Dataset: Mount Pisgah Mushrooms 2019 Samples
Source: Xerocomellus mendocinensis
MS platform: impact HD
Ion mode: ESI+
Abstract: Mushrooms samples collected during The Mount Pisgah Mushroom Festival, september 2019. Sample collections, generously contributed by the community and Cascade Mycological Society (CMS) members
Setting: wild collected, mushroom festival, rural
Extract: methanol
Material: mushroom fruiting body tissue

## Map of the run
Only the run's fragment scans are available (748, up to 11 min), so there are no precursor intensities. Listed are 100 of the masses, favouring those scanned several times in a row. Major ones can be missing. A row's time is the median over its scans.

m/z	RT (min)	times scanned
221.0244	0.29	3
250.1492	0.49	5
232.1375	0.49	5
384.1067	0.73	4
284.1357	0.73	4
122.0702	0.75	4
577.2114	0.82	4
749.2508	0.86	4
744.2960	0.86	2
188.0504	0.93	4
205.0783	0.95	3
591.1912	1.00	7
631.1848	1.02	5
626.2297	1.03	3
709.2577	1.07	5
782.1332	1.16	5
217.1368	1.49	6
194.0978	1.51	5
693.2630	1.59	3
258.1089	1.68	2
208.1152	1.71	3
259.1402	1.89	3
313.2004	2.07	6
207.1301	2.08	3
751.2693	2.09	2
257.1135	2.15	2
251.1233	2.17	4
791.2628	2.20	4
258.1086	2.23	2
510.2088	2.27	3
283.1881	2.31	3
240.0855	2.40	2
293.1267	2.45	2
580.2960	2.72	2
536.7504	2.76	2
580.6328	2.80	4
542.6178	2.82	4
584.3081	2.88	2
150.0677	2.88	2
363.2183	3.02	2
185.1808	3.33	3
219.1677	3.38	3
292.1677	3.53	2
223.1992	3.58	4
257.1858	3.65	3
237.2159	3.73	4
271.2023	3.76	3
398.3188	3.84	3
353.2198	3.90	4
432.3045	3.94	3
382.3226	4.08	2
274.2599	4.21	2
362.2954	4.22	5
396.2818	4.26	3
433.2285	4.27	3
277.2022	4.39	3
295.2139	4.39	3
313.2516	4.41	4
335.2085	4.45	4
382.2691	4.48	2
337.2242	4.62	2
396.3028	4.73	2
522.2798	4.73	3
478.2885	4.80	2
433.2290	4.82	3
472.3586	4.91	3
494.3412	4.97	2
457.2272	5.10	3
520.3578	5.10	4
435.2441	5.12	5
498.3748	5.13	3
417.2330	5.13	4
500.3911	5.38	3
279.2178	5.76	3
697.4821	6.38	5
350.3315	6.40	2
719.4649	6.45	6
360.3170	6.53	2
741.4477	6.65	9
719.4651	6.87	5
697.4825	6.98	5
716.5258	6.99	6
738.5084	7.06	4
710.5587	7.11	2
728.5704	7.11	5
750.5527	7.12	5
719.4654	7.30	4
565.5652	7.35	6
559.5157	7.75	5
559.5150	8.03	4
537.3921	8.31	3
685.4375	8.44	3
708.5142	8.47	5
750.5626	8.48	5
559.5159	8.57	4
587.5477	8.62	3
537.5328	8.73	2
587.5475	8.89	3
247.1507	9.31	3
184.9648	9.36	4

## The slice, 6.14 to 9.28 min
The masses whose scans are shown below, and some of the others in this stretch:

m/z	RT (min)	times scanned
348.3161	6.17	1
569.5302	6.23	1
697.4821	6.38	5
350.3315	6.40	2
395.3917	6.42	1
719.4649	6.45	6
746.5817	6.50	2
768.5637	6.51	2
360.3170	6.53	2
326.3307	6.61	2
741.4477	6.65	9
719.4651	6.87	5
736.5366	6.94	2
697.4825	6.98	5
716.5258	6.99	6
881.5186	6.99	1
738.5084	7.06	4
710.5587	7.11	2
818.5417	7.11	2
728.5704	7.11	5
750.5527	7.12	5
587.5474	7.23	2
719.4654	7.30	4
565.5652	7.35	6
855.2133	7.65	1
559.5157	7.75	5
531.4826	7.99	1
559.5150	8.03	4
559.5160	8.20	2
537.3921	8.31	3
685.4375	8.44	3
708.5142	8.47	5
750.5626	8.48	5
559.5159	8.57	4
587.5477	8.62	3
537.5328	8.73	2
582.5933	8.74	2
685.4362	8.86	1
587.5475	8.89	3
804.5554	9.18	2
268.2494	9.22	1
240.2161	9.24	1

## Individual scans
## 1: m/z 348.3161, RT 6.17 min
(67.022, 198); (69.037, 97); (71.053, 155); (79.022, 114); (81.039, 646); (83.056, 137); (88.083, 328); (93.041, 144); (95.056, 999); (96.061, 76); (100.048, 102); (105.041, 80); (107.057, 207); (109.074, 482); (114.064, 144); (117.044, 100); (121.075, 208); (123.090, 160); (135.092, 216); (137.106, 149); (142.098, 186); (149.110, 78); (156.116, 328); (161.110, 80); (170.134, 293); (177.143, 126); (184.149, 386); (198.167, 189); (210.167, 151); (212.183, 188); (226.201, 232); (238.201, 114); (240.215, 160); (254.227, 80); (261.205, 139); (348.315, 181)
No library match. No confident formula. Fragments with one fitting formula: 121.075 C7H9N2+.

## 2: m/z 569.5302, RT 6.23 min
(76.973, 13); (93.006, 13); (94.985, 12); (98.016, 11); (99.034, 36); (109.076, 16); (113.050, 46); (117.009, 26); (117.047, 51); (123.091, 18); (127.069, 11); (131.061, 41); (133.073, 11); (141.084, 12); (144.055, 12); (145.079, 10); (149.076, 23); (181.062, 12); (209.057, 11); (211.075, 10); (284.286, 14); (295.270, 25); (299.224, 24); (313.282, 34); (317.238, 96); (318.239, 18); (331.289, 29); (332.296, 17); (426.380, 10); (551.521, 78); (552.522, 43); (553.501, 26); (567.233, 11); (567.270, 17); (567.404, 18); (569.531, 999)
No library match. No confident formula. Fragments with one fitting formula: 144.055 C8H6N3+, 123.091 C7H11N2+, 109.076 C6H9N2+.

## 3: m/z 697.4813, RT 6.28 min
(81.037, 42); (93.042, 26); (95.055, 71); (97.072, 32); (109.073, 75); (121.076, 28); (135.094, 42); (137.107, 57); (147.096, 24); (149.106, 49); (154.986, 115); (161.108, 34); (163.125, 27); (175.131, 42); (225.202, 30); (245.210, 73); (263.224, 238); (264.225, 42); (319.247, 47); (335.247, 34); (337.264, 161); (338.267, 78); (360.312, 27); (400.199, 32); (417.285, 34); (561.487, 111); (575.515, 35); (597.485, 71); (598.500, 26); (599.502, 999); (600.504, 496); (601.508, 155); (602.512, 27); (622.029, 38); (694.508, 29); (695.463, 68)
Ion C39H70O8P+, likely [M+H]+ of C39H69O8P; structure open. Class: Glycerophospholipids.
Assigned peaks: 245.210 C14H29O3+ | 319.247 C17H35O5+ | 561.487 C36H65O4+ | 597.485 C39H65O4+ | 599.502 C39H67O4+

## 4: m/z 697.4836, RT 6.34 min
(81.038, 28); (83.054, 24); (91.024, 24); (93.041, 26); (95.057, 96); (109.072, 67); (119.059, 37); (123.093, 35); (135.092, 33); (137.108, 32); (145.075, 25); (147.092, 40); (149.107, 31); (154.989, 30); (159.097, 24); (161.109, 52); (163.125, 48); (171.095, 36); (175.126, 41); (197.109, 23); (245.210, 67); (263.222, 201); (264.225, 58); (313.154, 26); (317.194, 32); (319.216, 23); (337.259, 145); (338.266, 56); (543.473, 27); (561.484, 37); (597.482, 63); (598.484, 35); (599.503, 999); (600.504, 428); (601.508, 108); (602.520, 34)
Ion C39H70O8P+, likely [M+H]+ of C39H69O8P; structure open. Class: Glycerophospholipids.
Assigned peaks: 245.210 C14H29O3+ | 263.222 C14H31O4+ | 599.503 C39H67O4+

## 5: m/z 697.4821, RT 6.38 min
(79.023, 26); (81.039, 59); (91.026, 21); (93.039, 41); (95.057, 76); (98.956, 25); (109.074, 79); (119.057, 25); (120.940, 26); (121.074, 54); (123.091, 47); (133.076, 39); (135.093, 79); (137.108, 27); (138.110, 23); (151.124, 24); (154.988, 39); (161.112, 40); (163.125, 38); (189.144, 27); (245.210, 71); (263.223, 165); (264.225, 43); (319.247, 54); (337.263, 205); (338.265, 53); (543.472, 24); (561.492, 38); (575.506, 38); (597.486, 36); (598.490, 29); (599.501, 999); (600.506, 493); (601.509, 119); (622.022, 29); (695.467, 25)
Ion C39H70O8P+, likely [M+H]+ of C39H69O8P; structure open. Class: Glycerophospholipids.
Assigned peaks: 245.210 C14H29O3+ | 319.247 C17H35O5+ | 599.501 C39H67O4+

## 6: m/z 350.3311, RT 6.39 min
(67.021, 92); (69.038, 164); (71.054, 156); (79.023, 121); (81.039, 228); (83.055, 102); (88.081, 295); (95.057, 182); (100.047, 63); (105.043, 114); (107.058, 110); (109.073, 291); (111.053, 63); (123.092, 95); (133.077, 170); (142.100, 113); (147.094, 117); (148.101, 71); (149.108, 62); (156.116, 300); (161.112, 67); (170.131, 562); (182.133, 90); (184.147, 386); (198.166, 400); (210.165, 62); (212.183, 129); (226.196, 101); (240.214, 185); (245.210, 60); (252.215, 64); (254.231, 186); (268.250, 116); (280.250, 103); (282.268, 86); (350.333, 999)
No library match. No confident formula. Losses from the precursor: C5H8 to 282.268. Fragments with one fitting formula: 123.092 C7H11N2+.

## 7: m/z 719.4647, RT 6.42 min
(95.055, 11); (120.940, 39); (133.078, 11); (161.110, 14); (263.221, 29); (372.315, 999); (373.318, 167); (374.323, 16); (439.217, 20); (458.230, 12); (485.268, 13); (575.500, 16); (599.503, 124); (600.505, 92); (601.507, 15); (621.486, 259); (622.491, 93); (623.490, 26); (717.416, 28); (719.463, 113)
Appears at about the same time as scan 3, and together they fit one molecule, C39H69O8P, as [M+H]+ there and [M+Na]+ here. [M+Na]+ of PA 36:4, C39H69O8P.
Assigned peaks: 599.503 C37H68NaO4+ | 621.486 C39H66NaO4+ | 719.463 C39H69NaO8P+ precursor

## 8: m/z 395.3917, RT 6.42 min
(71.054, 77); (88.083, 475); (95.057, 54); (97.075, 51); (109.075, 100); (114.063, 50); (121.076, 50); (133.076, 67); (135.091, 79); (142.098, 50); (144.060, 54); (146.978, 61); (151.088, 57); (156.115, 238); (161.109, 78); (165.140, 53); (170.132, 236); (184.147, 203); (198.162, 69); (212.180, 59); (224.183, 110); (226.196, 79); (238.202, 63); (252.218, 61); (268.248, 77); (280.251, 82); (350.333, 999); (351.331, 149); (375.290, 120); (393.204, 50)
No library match. No confident formula. Losses from the precursor: C2H7N to 350.333. Fragments with one fitting formula: 133.076 C8H9N2+, 97.075 C5H9N2+.

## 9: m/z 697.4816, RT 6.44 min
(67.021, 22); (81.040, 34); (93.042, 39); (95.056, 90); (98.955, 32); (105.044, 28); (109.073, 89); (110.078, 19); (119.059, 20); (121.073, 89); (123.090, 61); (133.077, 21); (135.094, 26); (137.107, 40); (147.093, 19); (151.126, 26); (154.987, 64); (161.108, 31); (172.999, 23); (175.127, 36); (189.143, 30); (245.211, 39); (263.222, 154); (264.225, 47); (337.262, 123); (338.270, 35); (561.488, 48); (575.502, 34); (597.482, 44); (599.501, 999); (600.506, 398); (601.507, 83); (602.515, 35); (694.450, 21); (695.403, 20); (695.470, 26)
Appears at about the same time as scan 7, and the two masses fit one molecule, C39H69O8P, as [M+Na]+ there and [M+H]+ here. That would make the ion C39H70O8P+.
Assigned peaks: 263.222 C14H31O4+ | 561.488 C36H65O4+ | 599.501 C39H67O4+

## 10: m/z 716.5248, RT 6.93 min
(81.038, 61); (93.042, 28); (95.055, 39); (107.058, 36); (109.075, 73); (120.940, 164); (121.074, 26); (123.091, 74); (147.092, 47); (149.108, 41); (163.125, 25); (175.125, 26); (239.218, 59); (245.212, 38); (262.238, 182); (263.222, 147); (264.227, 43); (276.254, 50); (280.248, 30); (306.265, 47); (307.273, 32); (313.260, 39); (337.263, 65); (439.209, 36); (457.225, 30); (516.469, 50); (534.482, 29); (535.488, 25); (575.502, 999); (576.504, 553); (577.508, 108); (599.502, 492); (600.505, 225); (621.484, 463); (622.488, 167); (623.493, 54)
Lipid: PE 34:2 (C39H74NO8P, [M+H]+).
Assigned peaks: 262.238 C14H32NO3+ | 263.222 C14H31O4+ | 276.254 C15H34NO3+ | 306.265 C16H36NO4+ | 575.502 C37H67O4+ | 621.484 C34H70O7P+

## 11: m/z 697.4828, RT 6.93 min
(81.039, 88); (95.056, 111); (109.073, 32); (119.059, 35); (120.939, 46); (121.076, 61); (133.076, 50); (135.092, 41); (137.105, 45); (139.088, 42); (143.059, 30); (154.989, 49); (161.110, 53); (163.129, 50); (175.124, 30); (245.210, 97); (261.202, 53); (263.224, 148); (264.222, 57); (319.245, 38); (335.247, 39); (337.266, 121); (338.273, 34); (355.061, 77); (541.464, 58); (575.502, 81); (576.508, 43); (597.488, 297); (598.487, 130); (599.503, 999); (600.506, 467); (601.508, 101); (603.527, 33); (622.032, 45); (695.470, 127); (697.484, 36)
Ion C39H70O8P+, likely [M+H]+ of C39H69O8P; structure open. Class: Glycerophospholipids.
Assigned peaks: 154.989 C6H4O3P+ | 245.210 C14H29O3+ | 541.464 C36H61O3+ | 575.502 C37H67O4+ | 597.488 C39H65O4+ | 599.503 C39H67O4+ | 697.484 C39H70O8P+ precursor

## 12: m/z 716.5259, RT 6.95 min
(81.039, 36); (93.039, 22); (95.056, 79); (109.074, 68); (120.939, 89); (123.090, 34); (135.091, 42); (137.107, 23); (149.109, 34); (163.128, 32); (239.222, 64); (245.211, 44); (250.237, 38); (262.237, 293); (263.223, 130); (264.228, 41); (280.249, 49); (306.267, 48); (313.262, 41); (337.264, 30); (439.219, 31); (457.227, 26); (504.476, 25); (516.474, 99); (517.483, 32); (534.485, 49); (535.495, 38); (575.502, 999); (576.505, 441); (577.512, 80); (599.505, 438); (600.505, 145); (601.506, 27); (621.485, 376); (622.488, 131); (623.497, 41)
Lipid: PE 34:2 (C39H74NO8P, [M+H]+).
Assigned peaks: 245.211 C14H29O3+ | 262.237 C14H32NO3+ | 263.223 C14H31O4+ | 575.502 C37H67O4+ | 621.485 C34H70O7P+

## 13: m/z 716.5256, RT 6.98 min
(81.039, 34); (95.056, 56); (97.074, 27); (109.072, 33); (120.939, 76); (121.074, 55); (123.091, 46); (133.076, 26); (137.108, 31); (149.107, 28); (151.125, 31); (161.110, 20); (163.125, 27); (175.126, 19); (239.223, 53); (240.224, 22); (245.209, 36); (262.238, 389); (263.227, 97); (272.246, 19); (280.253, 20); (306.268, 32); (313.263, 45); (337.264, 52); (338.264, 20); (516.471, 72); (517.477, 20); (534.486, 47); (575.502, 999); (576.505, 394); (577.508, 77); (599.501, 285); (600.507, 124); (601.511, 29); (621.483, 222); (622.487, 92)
Fragments are those of a phosphatidylethanolamine. Mass fits PE 34:2, C39H74NO8P, as [M+H]+.
Assigned peaks: 262.238 C14H32NO3+ | 534.486 C34H64NO3+ | 575.502 C37H67O4+ | 621.483 C34H70O7P+

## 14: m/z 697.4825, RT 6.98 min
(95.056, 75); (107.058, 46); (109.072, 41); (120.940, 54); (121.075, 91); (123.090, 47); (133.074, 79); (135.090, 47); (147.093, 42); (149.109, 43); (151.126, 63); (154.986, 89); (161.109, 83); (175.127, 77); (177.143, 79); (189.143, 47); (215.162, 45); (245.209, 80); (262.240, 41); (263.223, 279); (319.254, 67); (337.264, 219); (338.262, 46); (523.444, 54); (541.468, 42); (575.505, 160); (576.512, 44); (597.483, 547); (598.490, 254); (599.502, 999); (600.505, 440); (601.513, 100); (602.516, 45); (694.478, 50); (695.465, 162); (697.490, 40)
Ion C39H70O8P+, likely [M+H]+ of C39H69O8P; structure open. Class: Glycerophospholipids.
Assigned peaks: 263.223 C14H31O4+ | 575.505 C37H67O4+ | 599.502 C39H67O4+

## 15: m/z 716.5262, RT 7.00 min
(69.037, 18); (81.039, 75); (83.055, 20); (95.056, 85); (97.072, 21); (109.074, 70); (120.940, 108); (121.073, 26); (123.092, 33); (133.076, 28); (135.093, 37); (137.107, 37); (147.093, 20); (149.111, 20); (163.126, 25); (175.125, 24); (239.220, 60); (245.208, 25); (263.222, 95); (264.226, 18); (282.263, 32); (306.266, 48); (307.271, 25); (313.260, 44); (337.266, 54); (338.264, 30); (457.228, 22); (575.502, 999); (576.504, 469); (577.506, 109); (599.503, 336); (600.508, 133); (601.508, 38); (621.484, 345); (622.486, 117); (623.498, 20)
[M+H]+ of PE 34:2, C39H74NO8P (rule-based lipid annotation).
Assigned peaks: 263.222 C14H31O4+ | 575.502 C37H67O4+ | 621.484 C34H70O7P+

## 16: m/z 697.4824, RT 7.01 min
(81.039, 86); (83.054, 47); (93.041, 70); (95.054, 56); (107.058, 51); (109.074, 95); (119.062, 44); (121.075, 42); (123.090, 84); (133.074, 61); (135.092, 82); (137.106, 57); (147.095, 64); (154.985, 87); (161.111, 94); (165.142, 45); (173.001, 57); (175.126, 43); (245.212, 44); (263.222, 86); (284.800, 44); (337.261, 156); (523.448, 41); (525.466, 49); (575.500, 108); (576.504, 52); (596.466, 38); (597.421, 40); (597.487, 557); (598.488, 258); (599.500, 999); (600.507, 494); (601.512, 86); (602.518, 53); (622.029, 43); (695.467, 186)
Ion C39H70O8P+, likely [M+H]+ of C39H69O8P; structure open. Class: Glycerophospholipids.
Assigned peaks: 245.212 C14H29O3+ | 263.222 C14H31O4+ | 525.466 C36H61O2+ | 575.500 C37H67O4+ | 597.487 C39H65O4+ | 599.500 C39H67O4+

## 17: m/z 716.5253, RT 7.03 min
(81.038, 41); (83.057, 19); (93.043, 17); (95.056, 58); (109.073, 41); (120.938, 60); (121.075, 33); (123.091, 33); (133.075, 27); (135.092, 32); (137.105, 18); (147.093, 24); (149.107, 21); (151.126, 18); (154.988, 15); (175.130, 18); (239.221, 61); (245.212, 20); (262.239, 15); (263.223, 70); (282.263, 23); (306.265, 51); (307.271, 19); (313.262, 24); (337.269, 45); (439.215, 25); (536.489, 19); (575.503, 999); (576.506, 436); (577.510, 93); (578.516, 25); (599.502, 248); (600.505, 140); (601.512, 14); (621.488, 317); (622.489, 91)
PE 34:2, C39H74NO8P, [M+H]+; phosphatidylethanolamine by its class-specific fragments.
Assigned peaks: 263.223 C14H31O4+ | 306.265 C16H36NO4+ | 575.503 C37H67O4+

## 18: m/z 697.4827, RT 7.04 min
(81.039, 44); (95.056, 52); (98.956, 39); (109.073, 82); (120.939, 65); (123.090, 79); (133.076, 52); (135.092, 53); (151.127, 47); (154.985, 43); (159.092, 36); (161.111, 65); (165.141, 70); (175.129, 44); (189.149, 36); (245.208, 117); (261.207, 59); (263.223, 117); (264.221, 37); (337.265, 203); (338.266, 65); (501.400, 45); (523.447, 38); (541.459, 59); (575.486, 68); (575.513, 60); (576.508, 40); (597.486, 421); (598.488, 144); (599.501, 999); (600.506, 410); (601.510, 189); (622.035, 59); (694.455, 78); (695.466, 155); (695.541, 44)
Ion C39H70O8P+, likely [M+H]+ of C39H69O8P; structure open. Class: Glycerophospholipids.
Assigned peaks: 261.207 C14H29O4+ | 541.459 C36H61O3+ | 597.486 C39H65O4+ | 599.501 C39H67O4+

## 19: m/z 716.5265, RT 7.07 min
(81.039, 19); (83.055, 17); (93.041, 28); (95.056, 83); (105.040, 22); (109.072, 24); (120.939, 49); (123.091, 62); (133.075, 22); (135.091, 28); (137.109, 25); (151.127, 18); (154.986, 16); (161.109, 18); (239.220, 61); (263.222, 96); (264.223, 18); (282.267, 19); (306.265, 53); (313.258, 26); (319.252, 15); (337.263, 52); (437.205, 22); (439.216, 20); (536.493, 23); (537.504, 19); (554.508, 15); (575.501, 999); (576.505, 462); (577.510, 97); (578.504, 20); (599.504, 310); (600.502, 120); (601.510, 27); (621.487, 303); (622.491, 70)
phosphatidylethanolamine; PE 34:2; C39H74NO8P; [M+H]+.
Assigned peaks: 263.222 C14H31O4+ | 306.265 C16H36NO4+ | 575.501 C37H67O4+ | 600.502 C38H66NO4+ | 621.487 C34H70O7P+

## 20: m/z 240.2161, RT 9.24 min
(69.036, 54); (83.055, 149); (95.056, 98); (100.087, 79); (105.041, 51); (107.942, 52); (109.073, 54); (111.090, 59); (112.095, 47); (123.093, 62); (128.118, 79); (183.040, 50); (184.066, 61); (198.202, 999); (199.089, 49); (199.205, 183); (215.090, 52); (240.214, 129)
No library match. No confident formula. Fragments with one fitting formula: 100.087 C4H10N3+.

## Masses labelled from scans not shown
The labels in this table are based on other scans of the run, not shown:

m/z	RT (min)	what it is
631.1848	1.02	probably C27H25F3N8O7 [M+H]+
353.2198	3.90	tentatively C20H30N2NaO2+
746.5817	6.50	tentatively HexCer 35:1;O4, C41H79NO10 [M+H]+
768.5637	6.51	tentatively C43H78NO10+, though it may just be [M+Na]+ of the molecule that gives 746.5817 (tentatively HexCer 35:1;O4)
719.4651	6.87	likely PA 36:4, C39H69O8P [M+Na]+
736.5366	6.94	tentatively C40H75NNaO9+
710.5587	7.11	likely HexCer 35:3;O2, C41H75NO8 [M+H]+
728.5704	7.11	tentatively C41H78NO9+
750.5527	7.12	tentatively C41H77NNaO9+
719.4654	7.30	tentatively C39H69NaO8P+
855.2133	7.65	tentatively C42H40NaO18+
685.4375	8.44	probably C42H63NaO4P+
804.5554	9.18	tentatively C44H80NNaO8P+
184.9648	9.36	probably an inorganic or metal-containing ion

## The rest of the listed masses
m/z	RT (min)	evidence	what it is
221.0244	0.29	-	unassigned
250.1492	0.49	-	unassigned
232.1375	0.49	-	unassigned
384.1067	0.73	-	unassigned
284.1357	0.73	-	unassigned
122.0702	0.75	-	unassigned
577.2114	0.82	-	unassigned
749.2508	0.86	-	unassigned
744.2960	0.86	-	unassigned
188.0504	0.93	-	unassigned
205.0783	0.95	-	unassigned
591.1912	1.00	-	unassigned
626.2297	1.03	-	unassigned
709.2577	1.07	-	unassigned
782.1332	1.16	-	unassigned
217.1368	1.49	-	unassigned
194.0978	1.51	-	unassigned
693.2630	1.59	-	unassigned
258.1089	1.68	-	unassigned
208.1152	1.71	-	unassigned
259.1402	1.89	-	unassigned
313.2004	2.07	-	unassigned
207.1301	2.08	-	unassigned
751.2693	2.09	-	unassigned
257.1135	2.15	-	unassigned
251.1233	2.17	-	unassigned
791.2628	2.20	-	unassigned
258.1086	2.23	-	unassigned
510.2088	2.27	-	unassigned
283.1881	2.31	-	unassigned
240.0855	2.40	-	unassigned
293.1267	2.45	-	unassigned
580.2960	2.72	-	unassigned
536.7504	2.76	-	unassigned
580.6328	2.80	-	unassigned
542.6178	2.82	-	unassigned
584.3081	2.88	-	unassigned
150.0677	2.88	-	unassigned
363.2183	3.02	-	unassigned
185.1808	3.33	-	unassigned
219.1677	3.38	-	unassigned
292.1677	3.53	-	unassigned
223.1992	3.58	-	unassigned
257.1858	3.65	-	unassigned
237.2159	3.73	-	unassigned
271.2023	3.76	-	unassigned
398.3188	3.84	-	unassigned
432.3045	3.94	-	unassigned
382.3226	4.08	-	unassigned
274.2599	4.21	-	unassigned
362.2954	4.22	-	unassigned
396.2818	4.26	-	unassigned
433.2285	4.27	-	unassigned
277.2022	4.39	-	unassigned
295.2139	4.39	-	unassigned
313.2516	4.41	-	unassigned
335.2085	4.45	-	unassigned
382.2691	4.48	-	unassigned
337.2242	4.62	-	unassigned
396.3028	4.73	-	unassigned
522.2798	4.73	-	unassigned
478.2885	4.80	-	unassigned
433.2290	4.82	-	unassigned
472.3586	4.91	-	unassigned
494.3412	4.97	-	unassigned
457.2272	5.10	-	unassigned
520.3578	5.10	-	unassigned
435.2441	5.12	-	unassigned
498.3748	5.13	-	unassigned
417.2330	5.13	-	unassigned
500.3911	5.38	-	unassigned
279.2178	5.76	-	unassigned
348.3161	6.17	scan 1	unassigned
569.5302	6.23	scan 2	unassigned
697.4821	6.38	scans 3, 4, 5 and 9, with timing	probably [M+H]+ of the molecule that gives 719.4649 (PA 36:4)
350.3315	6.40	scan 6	unassigned
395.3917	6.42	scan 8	unassigned
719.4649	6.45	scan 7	PA 36:4, C39H69O8P [M+Na]+
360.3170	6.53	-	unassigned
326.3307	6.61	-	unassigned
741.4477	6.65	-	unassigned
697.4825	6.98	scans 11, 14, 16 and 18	probably C39H69O8P [M+H]+
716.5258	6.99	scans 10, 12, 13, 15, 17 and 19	PE 34:2, C39H74NO8P [M+H]+
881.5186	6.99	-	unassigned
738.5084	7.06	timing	probably [M+Na]+ of the molecule that gives 716.5258 (PE 34:2)
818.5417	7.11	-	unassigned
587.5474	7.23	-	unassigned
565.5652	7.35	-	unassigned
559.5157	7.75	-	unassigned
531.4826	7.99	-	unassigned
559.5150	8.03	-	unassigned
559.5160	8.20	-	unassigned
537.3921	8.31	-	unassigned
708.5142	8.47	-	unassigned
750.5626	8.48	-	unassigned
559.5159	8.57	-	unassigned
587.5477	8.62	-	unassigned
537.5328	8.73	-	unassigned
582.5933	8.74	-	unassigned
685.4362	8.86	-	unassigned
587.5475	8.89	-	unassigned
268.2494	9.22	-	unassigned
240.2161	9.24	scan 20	unassigned
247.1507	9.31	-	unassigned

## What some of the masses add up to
- At 6.45 min, 2 masses probably come from one molecule, PA 36:4 (C39H69O8P): 719.4649 [M+Na]+ and 697.4821 [M+H]+.
- At 6.99 min, 2 masses probably come from one molecule, PE 34:2 (C39H74NO8P): 716.5258 [M+H]+ and 738.5084 [M+Na]+.